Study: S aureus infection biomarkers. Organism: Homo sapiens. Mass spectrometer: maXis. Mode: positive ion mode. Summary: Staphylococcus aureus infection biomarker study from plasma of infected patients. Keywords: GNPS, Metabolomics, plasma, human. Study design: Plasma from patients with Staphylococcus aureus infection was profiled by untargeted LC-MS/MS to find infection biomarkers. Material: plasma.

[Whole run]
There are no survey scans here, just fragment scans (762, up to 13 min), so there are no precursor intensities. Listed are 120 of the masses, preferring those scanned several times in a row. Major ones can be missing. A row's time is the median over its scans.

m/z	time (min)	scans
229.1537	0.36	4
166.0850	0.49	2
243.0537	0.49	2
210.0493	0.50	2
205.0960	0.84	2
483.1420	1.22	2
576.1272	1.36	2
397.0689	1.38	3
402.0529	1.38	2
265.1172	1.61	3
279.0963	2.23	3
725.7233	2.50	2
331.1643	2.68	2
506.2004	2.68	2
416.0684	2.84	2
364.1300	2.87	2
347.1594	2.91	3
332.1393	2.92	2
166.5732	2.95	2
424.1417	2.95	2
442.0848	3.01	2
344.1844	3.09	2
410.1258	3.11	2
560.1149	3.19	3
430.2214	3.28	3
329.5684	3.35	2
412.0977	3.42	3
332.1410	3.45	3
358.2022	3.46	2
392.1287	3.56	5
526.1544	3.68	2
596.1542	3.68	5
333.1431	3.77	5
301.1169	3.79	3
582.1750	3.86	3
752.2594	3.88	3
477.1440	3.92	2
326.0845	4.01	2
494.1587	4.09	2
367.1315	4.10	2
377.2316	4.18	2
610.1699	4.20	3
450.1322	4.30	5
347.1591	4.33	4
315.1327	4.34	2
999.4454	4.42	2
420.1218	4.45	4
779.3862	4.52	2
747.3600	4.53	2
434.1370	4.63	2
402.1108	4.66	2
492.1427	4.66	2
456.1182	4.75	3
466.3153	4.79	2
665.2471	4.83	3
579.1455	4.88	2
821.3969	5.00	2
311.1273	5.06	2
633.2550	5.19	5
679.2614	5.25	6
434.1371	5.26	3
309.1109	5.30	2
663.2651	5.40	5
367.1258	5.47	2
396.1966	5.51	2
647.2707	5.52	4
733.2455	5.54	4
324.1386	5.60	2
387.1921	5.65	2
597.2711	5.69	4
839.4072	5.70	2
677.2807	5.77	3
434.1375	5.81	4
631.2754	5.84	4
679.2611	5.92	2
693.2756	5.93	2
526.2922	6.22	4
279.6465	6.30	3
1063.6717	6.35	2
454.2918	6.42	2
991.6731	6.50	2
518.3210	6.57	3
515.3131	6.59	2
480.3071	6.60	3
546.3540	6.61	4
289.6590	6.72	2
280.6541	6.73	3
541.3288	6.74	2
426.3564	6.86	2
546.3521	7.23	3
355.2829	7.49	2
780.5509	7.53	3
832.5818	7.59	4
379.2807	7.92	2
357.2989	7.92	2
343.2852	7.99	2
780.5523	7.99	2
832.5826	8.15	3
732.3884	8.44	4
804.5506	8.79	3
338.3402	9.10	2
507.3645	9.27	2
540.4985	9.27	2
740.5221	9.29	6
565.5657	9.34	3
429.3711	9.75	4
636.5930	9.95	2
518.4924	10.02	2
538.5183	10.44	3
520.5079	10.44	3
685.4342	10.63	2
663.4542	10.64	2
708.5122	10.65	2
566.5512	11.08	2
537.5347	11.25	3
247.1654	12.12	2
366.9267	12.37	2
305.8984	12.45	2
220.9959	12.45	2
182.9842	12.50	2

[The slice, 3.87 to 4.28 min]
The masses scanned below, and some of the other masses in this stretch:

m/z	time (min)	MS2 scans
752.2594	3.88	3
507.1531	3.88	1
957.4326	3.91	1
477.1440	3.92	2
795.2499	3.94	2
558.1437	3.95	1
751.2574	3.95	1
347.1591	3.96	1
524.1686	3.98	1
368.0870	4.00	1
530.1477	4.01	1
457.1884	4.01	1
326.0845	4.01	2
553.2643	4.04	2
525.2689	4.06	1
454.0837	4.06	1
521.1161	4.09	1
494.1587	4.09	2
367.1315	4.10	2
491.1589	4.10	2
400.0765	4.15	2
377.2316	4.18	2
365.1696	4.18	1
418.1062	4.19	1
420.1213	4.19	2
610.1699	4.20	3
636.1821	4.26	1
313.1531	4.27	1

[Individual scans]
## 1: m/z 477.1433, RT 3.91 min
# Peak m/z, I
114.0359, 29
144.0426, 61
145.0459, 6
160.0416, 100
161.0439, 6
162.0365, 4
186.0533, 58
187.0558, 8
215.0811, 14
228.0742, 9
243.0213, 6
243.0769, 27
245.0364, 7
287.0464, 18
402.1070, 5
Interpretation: Likely formula C21H24N4O7S ([M+H]+, ion C21H25N4O7S+). Confidence 0.90. Class: Carboxylic acids and derivatives.
Peak formulas, by exact mass: m/z 402.1070 C19H20N3O5S+ (C2H5NO2 lost) | m/z 287.0464 C14H11N2O3S+ | m/z 243.0769 C10H15N2O3S+ | m/z 228.0742 C12H10N3O2+ | m/z 215.0811 C12H11N2O2+ | m/z 162.0365 C9H8NS+ | m/z 160.0416 C6H10NO2S+ | m/z 144.0426 C9H6NO+ | m/z 114.0359 C5H8NS+
Ranked candidates for C21H24N4O7S [M+H]+: Cc1onc(-c2ccccc2)c1C(=O)NC(C(=O)NCC(=O)O)C1NC(C(=O)O)C(C)(C)S1 (in silico) (0.21) | not listed (0.79)

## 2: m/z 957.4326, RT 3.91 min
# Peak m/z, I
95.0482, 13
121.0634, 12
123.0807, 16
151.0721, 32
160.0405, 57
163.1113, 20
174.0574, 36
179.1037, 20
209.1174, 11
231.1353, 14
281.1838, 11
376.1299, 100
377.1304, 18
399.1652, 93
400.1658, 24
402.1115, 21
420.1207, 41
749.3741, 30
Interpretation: Likely formula C47H64N4O17 ([M+H]+, ion C47H65N4O17+). A better scan would help confirm this. Confidence 0.84.
Peak formulas, by exact mass: m/z 281.1838 C15H25N2O3+ | m/z 209.1174 C15H15N+• | m/z 179.1037 C9H13N3O+• | m/z 163.1113 C11H15O+ | m/z 151.0721 C7H9N3O+• | m/z 123.0807 C8H11O+ | m/z 121.0634 C8H9O+ | m/z 95.0482 C6H7O+
Ranked candidates for C47H64N4O17 [M+H]+: COC1C=COC2(C)Oc3c(C)c(O)c4c(O)c(c(C=NN5CCN(C)CC5)c(O)c4c3C2=O)NC(=O)C(C)=CC=CC(C)C(O)C(C)C(O)C(C)C(OC2OC(C(=O)O)C(O)C(O)C2O)C1C (in silico) (0.10) | not listed (0.90)

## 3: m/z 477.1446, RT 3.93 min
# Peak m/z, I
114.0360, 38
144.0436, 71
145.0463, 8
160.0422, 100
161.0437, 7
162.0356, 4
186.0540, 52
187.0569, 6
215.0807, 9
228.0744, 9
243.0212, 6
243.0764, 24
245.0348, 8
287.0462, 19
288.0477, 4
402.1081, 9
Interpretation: Likely formula C21H24N4O7S ([M+H]+, ion C21H25N4O7S+). Confidence 0.90.
Peak formulas, by exact mass: m/z 402.1081 C19H20N3O5S+ (C2H5NO2 lost) | m/z 287.0462 C14H11N2O3S+ | m/z 245.0348 C12H9N2O2S+ | m/z 243.0764 C13H11N2O3+ | m/z 228.0744 C12H10N3O2+ | m/z 162.0356 C9H8NS+ | m/z 160.0422 C6H10NO2S+ | m/z 144.0436 C9H6NO+ | m/z 114.0360 C5H8NS+
Ranked candidates for C21H24N4O7S [M+H]+: Cc1onc(-c2ccccc2)c1C(=O)NC(C(=O)NCC(=O)O)C1NC(C(=O)O)C(C)(C)S1 (in silico) (0.21) | not listed (0.79)

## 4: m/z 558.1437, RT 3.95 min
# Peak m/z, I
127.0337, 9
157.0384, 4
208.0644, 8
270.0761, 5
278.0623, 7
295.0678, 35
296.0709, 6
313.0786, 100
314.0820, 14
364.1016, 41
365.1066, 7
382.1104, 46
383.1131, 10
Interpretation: Ion formula probably C22H23F3N5O9+. Confidence 0.53.
Peak formulas, by exact mass: m/z 157.0384 C9H5N2O+

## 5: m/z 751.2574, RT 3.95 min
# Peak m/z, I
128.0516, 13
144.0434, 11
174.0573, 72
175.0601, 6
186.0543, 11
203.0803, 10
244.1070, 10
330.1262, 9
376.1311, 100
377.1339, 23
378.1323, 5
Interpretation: [2M+H]+ of C18H21N3O4S; best candidate, uncertain: Cc1onc(-c2ccccc2)c1C(=O)NCC1NC(C(=O)O)C(C)(C)S1. Another ion of the same compound would help confirm this. Confidence 0.54.
Peak formulas, by exact mass: m/z 203.0803 C11H11N2O2+ | m/z 174.0573 C7H12NO2S+ | m/z 144.0434 C9H6NO+ | m/z 128.0516 C6H10NS+

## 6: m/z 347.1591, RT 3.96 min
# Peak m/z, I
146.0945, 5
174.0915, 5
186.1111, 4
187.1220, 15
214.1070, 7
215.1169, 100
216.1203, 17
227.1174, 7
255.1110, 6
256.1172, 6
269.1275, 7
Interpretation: Likely formula C18H22N2O5 ([M+H]+, ion C18H23N2O5+). Confidence 0.88.
Peak formulas, by exact mass: m/z 269.1275 C16H17N2O2+ (C2H6O3 lost) | m/z 256.1172 C12H18NO5+ (C6H5N lost) | m/z 255.1110 C15H15N2O2+ (C3H8O3 lost) | m/z 227.1174 C14H15N2O+ | m/z 215.1169 C13H15N2O+ | m/z 214.1070 C10H16NO4+ | m/z 187.1220 C12H15N2+ | m/z 186.1111 C9H16NO3+ | m/z 146.0945 C10H12N+

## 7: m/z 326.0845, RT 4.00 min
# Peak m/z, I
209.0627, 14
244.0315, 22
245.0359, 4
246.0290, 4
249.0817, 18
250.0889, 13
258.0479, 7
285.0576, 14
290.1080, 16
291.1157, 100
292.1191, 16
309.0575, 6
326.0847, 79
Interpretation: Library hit: Midazolam; C18H13ClFN3; [M+H]+; Cc1ncc2n1-c1ccc(Cl)cc1C(c1ccccc1F)=NC2.
Peak formulas, by exact mass: m/z 326.0847 precursor | m/z 309.0575 C18H11ClFN2+ (NH3 lost) | m/z 291.1157 C18H14FN3+• | m/z 290.1080 C18H13FN3+ (HCl lost) | m/z 285.0576 C16H11ClFN2+ (C2H3N lost) | m/z 258.0479 C15H10ClFN+ (C3H4N2 lost) | m/z 250.0889 C16H11FN2+• | m/z 249.0817 C16H10FN2+ (C2H4ClN lost) | m/z 244.0315 C14H8ClFN+ (C4H6N2 lost) | m/z 209.0627 C14H8FN+•

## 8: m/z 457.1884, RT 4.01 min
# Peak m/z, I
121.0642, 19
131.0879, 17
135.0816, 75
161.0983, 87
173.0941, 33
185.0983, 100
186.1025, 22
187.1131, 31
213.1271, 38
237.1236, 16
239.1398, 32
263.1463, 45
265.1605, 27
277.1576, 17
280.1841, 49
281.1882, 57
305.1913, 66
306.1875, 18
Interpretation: Candidate ion formulas, none certain: C23H29N4O4S+, score 0.10. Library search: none.

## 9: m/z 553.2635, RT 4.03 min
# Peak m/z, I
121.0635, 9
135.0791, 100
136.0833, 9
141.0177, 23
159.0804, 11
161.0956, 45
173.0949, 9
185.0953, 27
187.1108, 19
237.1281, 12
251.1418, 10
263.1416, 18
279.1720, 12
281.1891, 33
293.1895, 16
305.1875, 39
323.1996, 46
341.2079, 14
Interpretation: Likely formula C28H40O11 ([M+H]+, ion C28H41O11+). Confidence 0.79. Class: Steroids and steroid derivatives.
Peak formulas, by exact mass: m/z 341.2079 C22H29O3+ | m/z 323.1996 C22H27O2+ | m/z 293.1895 C21H25O+ | m/z 281.1891 C20H25O+ | m/z 279.1720 C20H23O+ | m/z 263.1416 C19H19O+ | m/z 251.1418 C18H19O+ | m/z 187.1108 C13H15O+ | m/z 185.0953 C13H13O+ | m/z 173.0949 C12H13O+ | m/z 161.0956 C11H13O+ | m/z 159.0804 C11H11O+ | m/z 141.0177 C6H5O4+ | m/z 135.0791 C9H11O+ | m/z 121.0635 C8H9O+
Ranked candidates for C28H40O11 [M+H]+: CC1CC2C(C(O)CC3(C)C2CCC3(O)C(O)COC2OC(C(=O)O)C(O)C(O)C2O)C2(C)C=CC(=O)C=C12 (in silico) (0.16) | not listed (0.84)

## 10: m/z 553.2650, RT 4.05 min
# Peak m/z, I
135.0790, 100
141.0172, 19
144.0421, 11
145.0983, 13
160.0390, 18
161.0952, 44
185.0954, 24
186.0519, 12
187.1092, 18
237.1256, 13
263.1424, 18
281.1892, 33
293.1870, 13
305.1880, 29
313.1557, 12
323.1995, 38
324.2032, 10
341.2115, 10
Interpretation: Likely formula C28H40O11 ([M+H]+, ion C28H41O11+). Confidence 0.78.
Peak formulas, by exact mass: m/z 323.1995 C22H27O2+ | m/z 293.1870 C21H25O+ | m/z 281.1892 C20H25O+ | m/z 263.1424 C19H19O+ | m/z 237.1256 C17H17O+ | m/z 187.1092 C13H15O+ | m/z 186.0519 C8H10O5+• | m/z 185.0954 C13H13O+ | m/z 161.0952 C11H13O+ | m/z 141.0172 C6H5O4+ | m/z 135.0790 C9H11O+
Ranked candidates for C28H40O11 [M+H]+: CC1CC2C(C(O)CC3(C)C2CCC3(O)C(O)COC2OC(C(=O)O)C(O)C(O)C2O)C2(C)C=CC(=O)C=C12 (in silico) (0.16) | not listed (0.84)

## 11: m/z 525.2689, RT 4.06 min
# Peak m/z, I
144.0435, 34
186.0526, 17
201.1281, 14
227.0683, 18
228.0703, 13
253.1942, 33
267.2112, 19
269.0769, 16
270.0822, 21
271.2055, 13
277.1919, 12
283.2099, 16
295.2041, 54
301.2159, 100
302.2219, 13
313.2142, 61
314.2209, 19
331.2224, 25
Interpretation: Likely formula C27H40O10 ([M+H]+, ion C27H41O10+). Confidence 0.75.
Peak formulas, by exact mass: m/z 331.2224 C21H31O3+ | m/z 314.2209 C21H30O2+• | m/z 313.2142 C21H29O2+ | m/z 301.2159 C20H29O2+ | m/z 295.2041 C21H27O+ | m/z 277.1919 C21H25+ | m/z 271.2055 C19H27O+ | m/z 253.1942 C19H25+ | m/z 227.0683 C14H11O3+
Ranked candidates for C27H40O10 [M+H]+: CC12CC(=O)C3C(CCC4CC(O)CCC43C)C1CCC2C(=O)COC1OC(C(=O)O)C(O)C(O)C1O (0.08) | CC12CC(=O)C3C(CCC4CC(OC5OC(C(=O)O)C(O)C(O)C5O)CCC43C)C1CCC2C(=O)CO (0.07) | CC12CCC(=O)CC1CCC1C2CCC2(C)C1CCC2(O)C(=O)COC1OC(C(=O)O)C(O)C(O)C1O (in silico) (0.03) | not listed (0.82)

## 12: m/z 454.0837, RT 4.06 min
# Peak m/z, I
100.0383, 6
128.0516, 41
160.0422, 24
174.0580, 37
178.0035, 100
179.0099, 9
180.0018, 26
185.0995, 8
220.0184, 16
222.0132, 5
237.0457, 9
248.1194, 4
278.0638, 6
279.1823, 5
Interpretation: [M+H]+ of C19H20ClN3O6S; best candidate, uncertain: Cc1onc(-c2ccccc2Cl)c1C(=O)NC(C(=O)O)C1NC(C(=O)O)C(C)(C)S1. Confidence 0.60. Class: Carboxylic acids and derivatives.
Peak formulas, by exact mass: m/z 278.0638 C13H12NO6+ | m/z 220.0184 C8H11ClNO2S+ | m/z 185.0995 C10H17OS+ | m/z 178.0035 C9H5ClNO+ | m/z 174.0580 C7H12NO2S+ | m/z 160.0422 C6H10NO2S+ | m/z 128.0516 C6H10NS+ | m/z 100.0383 C4H6NO2+
Ranked candidates for C19H20ClN3O6S [M+H]+: Cc1onc(-c2ccccc2Cl)c1C(=O)NC(C(=O)O)C1NC(C(=O)O)C(C)(C)S1 (0.60) | not listed (0.40)

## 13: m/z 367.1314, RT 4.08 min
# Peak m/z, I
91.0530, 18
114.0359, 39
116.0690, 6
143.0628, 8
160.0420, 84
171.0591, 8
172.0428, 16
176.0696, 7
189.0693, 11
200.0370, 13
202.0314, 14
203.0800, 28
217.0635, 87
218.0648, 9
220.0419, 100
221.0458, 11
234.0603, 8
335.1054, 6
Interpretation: Likely formula C17H22N2O5S ([M+H]+, ion C17H23N2O5S+). Confidence 0.80.
Peak formulas, by exact mass: m/z 335.1054 C16H19N2O4S+ (CH4O lost) | m/z 220.0419 C11H10NO2S+ | m/z 203.0800 C11H11N2O2+ | m/z 202.0314 C11H8NOS+ | m/z 200.0370 C8H10NO3S+ | m/z 176.0696 C10H10NO2+ | m/z 160.0420 C6H10NO2S+ | m/z 143.0628 C6H11N2S+ | m/z 116.0690 C5H10NO2+ | m/z 114.0359 C5H8NS+ | m/z 91.0530 C7H7+
Ranked candidates for C17H22N2O5S [M+H]+: COC(=O)C(NC(=O)Cc1ccccc1)C1NC(C(=O)O)C(C)(C)S1 (0.47) | not listed (0.53)

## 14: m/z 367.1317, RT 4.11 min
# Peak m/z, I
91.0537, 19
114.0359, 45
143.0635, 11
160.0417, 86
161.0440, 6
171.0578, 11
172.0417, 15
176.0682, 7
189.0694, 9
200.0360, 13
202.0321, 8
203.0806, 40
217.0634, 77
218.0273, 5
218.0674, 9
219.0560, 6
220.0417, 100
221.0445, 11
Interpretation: Likely formula C17H22N2O5S ([M+H]+, ion C17H23N2O5S+). Confidence 0.79.
Peak formulas, by exact mass: m/z 220.0417 C11H10NO2S+ | m/z 219.0560 C11H11N2OS+ | m/z 203.0806 C11H11N2O2+ | m/z 202.0321 C11H8NOS+ | m/z 200.0360 C8H10NO3S+ | m/z 189.0694 C15H9+ | m/z 176.0682 C10H10NO2+ | m/z 172.0417 C7H10NO2S+ | m/z 171.0578 C7H11N2OS+ | m/z 160.0417 C6H10NO2S+ | m/z 143.0635 C6H11N2S+ | m/z 114.0359 C5H8NS+ | m/z 91.0537 C7H7+
Ranked candidates for C17H22N2O5S [M+H]+: COC(=O)C(NC(=O)Cc1ccccc1)C1NC(C(=O)O)C(C)(C)S1 (0.47) | not listed (0.53)

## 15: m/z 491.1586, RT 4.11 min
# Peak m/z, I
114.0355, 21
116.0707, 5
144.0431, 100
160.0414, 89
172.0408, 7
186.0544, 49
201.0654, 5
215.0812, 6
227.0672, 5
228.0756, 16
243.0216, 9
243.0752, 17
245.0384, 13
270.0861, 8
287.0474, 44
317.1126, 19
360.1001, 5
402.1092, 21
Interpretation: Ion formula probably C22H27N4O7S+. Another ion of the same compound would help confirm this. Confidence 0.87.
Peak formulas, by exact mass: m/z 402.1092 C19H20N3O5S+ (C3H7NO2 lost) | m/z 360.1001 C17H18N3O4S+ | m/z 287.0474 C14H11N2O3S+ | m/z 270.0861 C14H12N3O3+ | m/z 228.0756 C12H10N3O2+ | m/z 215.0812 C12H11N2O2+ | m/z 201.0654 C11H9N2O2+ | m/z 172.0408 C7H10NO2S+ | m/z 160.0414 C6H10NO2S+ | m/z 144.0431 C9H6NO+ | m/z 116.0707 C5H10NO2+ | m/z 114.0355 C5H8NS+

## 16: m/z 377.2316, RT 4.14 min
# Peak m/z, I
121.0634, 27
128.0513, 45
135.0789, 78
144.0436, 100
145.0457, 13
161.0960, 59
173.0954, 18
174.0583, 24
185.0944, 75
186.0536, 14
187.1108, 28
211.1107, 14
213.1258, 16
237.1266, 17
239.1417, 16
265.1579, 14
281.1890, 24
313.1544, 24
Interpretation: Likely formula C22H32O5 ([M+H]+, ion C22H33O5+). Confidence 0.92. Class: Steroids and steroid derivatives.
Peak formulas, by exact mass: m/z 281.1890 C20H25O+ | m/z 265.1579 C19H21O+ | m/z 213.1258 C15H17O+ | m/z 187.1108 C13H15O+ | m/z 185.0944 C13H13O+ | m/z 173.0954 C12H13O+ | m/z 161.0960 C11H13O+ | m/z 135.0789 C9H11O+ | m/z 121.0634 C8H9O+
Ranked candidates for C22H32O5 [M+H]+: CC1CC2C(C(O)CC3(C)C2CCC3(O)C(O)CO)C2(C)C=CC(=O)C=C12 (0.47) | CC1CC2C(C)CCC(O)(C(=O)CO)CCC(O)C2C2(C)C=CC(=O)C=C12 (0.07) | not listed (0.46)

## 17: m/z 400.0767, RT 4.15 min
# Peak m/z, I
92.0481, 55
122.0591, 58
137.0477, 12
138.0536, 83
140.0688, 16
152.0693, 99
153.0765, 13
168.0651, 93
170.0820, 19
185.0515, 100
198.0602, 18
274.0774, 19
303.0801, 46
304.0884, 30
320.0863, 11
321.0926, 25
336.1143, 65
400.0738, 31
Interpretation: Likely COc1ccnc(CS(=O)(=O)c2nc3ccc(OC(F)F)cc3[nH]2)c1OC (C16H15F2N3O5S, [M+H]+). Confidence 0.80.
Peak formulas, by exact mass: m/z 400.0738 precursor | m/z 336.1143 C16H16F2N3O3+ (O2S lost) | m/z 321.0926 C15H16FN3O2S+• | m/z 198.0602 C9H11FN2S+• | m/z 185.0515 C8H7F2N2O+ from *c1nc2ccc(OC(F)F)cc2[nH]1 | m/z 153.0765 C8H11NO2+• | m/z 152.0693 C8H10NO2+ from *Cc1nccc(OC)c1OC | m/z 140.0688 C7H10NO2+ from *c1nccc(OC)c1OC | m/z 138.0536 C7H8NO2+ from *c1nccc(OC)c1OC | m/z 122.0591 C7H8NO+ | m/z 92.0481 C6H6N+
Ranked candidates for C16H15F2N3O5S [M+H]+: COc1ccnc(CS(=O)(=O)c2nc3ccc(OC(F)F)cc3[nH]2)c1OC (0.80) | not listed (0.20)

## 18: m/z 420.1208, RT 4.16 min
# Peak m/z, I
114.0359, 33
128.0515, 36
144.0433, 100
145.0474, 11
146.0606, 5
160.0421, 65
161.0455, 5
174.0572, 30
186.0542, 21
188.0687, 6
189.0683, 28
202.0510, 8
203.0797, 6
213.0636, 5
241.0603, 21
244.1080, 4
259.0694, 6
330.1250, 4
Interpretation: Likely Cc1onc(-c2ccccc2)c1C(=O)NC(C(=O)O)C1NC(C(=O)O)C(C)(C)S1 (C19H21N3O6S, [M+H]+). Confidence 0.83.
Peak formulas, by exact mass: m/z 330.1250 C17H20N3O2S+ (C2H2O4 lost) | m/z 259.0694 C13H11N2O4+ from *C(NC(=O)c1c(-c2ccccc2)noc1C)C(=O)O | m/z 241.0603 C13H9N2O3+ | m/z 213.0636 C12H9N2O2+ | m/z 203.0797 C11H11N2O2+ from *NC(=O)c1c(-c2ccccc2)noc1C | m/z 202.0510 C8H12NO3S+ | m/z 188.0687 C11H10NO2+ from *C(=O)c1c(-c2ccccc2)noc1C | m/z 174.0572 C7H12NO2S+ | m/z 160.0421 C6H10NO2S+ from *C1NC(C(=O)O)C(C)(C)S1 | m/z 144.0433 C9H6NO+ | m/z 128.0515 C6H10NS+ | m/z 114.0359 C5H8NS+
Ranked candidates for C19H21N3O6S [M+H]+: Cc1onc(-c2ccccc2)c1C(=O)NC(C(=O)O)C1NC(C(=O)O)C(C)(C)S1 (0.83) | not listed (0.17)

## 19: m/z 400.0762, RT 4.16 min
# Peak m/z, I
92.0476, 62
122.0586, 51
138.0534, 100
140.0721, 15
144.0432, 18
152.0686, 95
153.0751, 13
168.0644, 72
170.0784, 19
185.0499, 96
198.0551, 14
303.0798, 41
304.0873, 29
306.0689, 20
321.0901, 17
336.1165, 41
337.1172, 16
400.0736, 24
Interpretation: Likely COc1ccnc(CS(=O)(=O)c2nc3ccc(OC(F)F)cc3[nH]2)c1OC (C16H15F2N3O5S, [M+H]+). Confidence 0.79.
Peak formulas, by exact mass: m/z 400.0736 precursor | m/z 152.0686 C8H10NO2+ from *Cc1nccc(OC)c1OC | m/z 144.0432 C9H6NO+ | m/z 138.0534 C7H8NO2+ from *c1nccc(OC)c1OC | m/z 122.0586 C7H8NO+
Ranked candidates for C16H15F2N3O5S [M+H]+: COc1ccnc(CS(=O)(=O)c2nc3ccc(OC(F)F)cc3[nH]2)c1OC (0.79) | not listed (0.21)

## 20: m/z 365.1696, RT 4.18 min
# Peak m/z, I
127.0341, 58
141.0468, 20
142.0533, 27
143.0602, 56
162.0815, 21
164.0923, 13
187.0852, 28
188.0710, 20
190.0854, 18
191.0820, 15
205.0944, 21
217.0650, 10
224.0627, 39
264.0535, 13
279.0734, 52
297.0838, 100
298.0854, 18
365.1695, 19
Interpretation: Ion formula probably C18H25N2O6+. Another ion of the same compound would help confirm this.

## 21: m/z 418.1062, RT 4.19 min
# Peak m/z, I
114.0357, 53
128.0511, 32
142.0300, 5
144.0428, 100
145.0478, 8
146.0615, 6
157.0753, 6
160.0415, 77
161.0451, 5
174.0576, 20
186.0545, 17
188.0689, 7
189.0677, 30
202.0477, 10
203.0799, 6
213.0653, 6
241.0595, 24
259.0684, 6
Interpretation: Ion formula probably C19H20N3O6S+. Confidence 0.62.
Peak formulas, by exact mass: m/z 259.0684 C13H11N2O4+ | m/z 241.0595 C13H9N2O3+ | m/z 213.0653 C12H9N2O2+ | m/z 203.0799 C11H11N2O2+ | m/z 188.0689 C11H10NO2+ | m/z 186.0545 C11H8NO2+ | m/z 174.0576 C7H12NO2S+ | m/z 160.0415 C6H10NO2S+ | m/z 157.0753 C10H9N2+ | m/z 146.0615 C6H12NOS+ | m/z 144.0428 C9H6NO+ | m/z 128.0511 C6H10NS+ | m/z 114.0357 C5H8NS+
Ranked candidates for C19H19N3O6S [M+H]+: Cc1onc(-c2cccc(O)c2)c1C(=O)NC1C(=O)N2C1SC(C)(C)C2C(=O)O (in silico) (0.12) | Cc1onc(-c2ccccc2O)c1C(=O)NC1C(=O)N2C1SC(C)(C)C2C(=O)O (0.07) | not listed (0.81)

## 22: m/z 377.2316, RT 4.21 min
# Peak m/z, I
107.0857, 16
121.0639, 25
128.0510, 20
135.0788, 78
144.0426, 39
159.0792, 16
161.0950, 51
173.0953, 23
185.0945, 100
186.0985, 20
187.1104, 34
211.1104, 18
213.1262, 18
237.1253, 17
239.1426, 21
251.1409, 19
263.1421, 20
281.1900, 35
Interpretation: Likely formula C22H32O5 ([M+H]+, ion C22H33O5+). Confidence 0.94.
Peak formulas, by exact mass: m/z 281.1900 C20H25O+ | m/z 263.1421 C19H19O+ | m/z 213.1262 C15H17O+ | m/z 187.1104 C13H15O+ | m/z 185.0945 C13H13O+ | m/z 173.0953 C12H13O+ | m/z 161.0950 C11H13O+ | m/z 159.0792 C11H11O+ | m/z 135.0788 C9H11O+ | m/z 121.0639 C8H9O+ | m/z 107.0857 C8H11+
Ranked candidates for C22H32O5 [M+H]+: CC1CC2C(C(O)CC3(C)C2CCC3(O)C(O)CO)C2(C)C=CC(=O)C=C12 (0.47) | CC1CC2C(C)CCC(O)(C(=O)CO)CCC(O)C2C2(C)C=CC(=O)C=C12 (0.07) | not listed (0.46)

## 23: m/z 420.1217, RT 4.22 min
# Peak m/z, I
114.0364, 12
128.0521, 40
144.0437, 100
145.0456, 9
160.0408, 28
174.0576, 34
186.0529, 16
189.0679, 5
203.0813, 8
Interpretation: Likely Cc1onc(-c2ccccc2)c1C(=O)NC(C(=O)O)C1NC(C(=O)O)C(C)(C)S1 (C19H21N3O6S, [M+H]+). Confidence 0.86.
Peak formulas, by exact mass: m/z 203.0813 C11H11N2O2+ from *NC(=O)c1c(-c2ccccc2)noc1C | m/z 174.0576 C7H12NO2S+ | m/z 160.0408 C6H10NO2S+ from *C1NC(C(=O)O)C(C)(C)S1 | m/z 144.0437 C9H6NO+ | m/z 128.0521 C6H10NS+ | m/z 114.0364 C5H8NS+
Ranked candidates for C19H21N3O6S [M+H]+: Cc1onc(-c2ccccc2)c1C(=O)NC(C(=O)O)C1NC(C(=O)O)C(C)(C)S1 (0.86) | not listed (0.14)

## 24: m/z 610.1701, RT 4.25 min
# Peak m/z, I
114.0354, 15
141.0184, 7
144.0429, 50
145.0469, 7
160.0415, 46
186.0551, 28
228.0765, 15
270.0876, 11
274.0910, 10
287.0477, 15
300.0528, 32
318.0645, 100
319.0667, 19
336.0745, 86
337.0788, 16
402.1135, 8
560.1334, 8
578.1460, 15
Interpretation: Low-mass fragments fit 141.0184 C6H5O4+. Formula: undetermined. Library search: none.

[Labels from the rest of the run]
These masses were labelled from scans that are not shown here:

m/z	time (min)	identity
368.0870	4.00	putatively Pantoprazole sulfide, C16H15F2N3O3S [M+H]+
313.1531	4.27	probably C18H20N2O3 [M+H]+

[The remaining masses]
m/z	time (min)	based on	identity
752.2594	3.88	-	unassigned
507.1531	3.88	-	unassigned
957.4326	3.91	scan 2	probably C47H64N4O17 [M+H]+
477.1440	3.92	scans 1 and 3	probably C21H24N4O7S [M+H]+
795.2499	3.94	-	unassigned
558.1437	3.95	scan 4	tentatively C22H23F3N5O9+
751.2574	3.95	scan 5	tentatively Cc1onc(-c2ccccc2)c1C(=O)NCC1NC(C(=O)O)C(C)(C)S1, C18H21N3O4S [2M+H]+
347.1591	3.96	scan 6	probably C18H22N2O5 [M+H]+
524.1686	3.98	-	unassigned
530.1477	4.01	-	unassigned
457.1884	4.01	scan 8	unassigned
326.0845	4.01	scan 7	putatively Midazolam, C18H13ClFN3 [M+H]+
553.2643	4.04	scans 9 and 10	probably C28H40O11 [M+H]+
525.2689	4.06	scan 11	probably C27H40O10 [M+H]+
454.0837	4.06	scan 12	tentatively Cc1onc(-c2ccccc2Cl)c1C(=O)NC(C(=O)O)C1NC(C(=O)O)C(C)(C)S1, C19H20ClN3O6S [M+H]+
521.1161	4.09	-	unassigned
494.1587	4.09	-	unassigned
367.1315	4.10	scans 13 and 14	probably C17H22N2O5S [M+H]+
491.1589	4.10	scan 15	tentatively C22H27N4O7S+
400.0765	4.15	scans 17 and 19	likely COc1ccnc(CS(=O)(=O)c2nc3ccc(OC(F)F)cc3[nH]2)c1OC, C16H15F2N3O5S [M+H]+
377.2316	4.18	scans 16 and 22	probably C22H32O5 [M+H]+
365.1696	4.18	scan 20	tentatively C18H25N2O6+
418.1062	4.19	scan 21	tentatively C19H20N3O6S+
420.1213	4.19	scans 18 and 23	likely Cc1onc(-c2ccccc2)c1C(=O)NC(C(=O)O)C1NC(C(=O)O)C(C)(C)S1, C19H21N3O6S [M+H]+
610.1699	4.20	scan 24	unassigned
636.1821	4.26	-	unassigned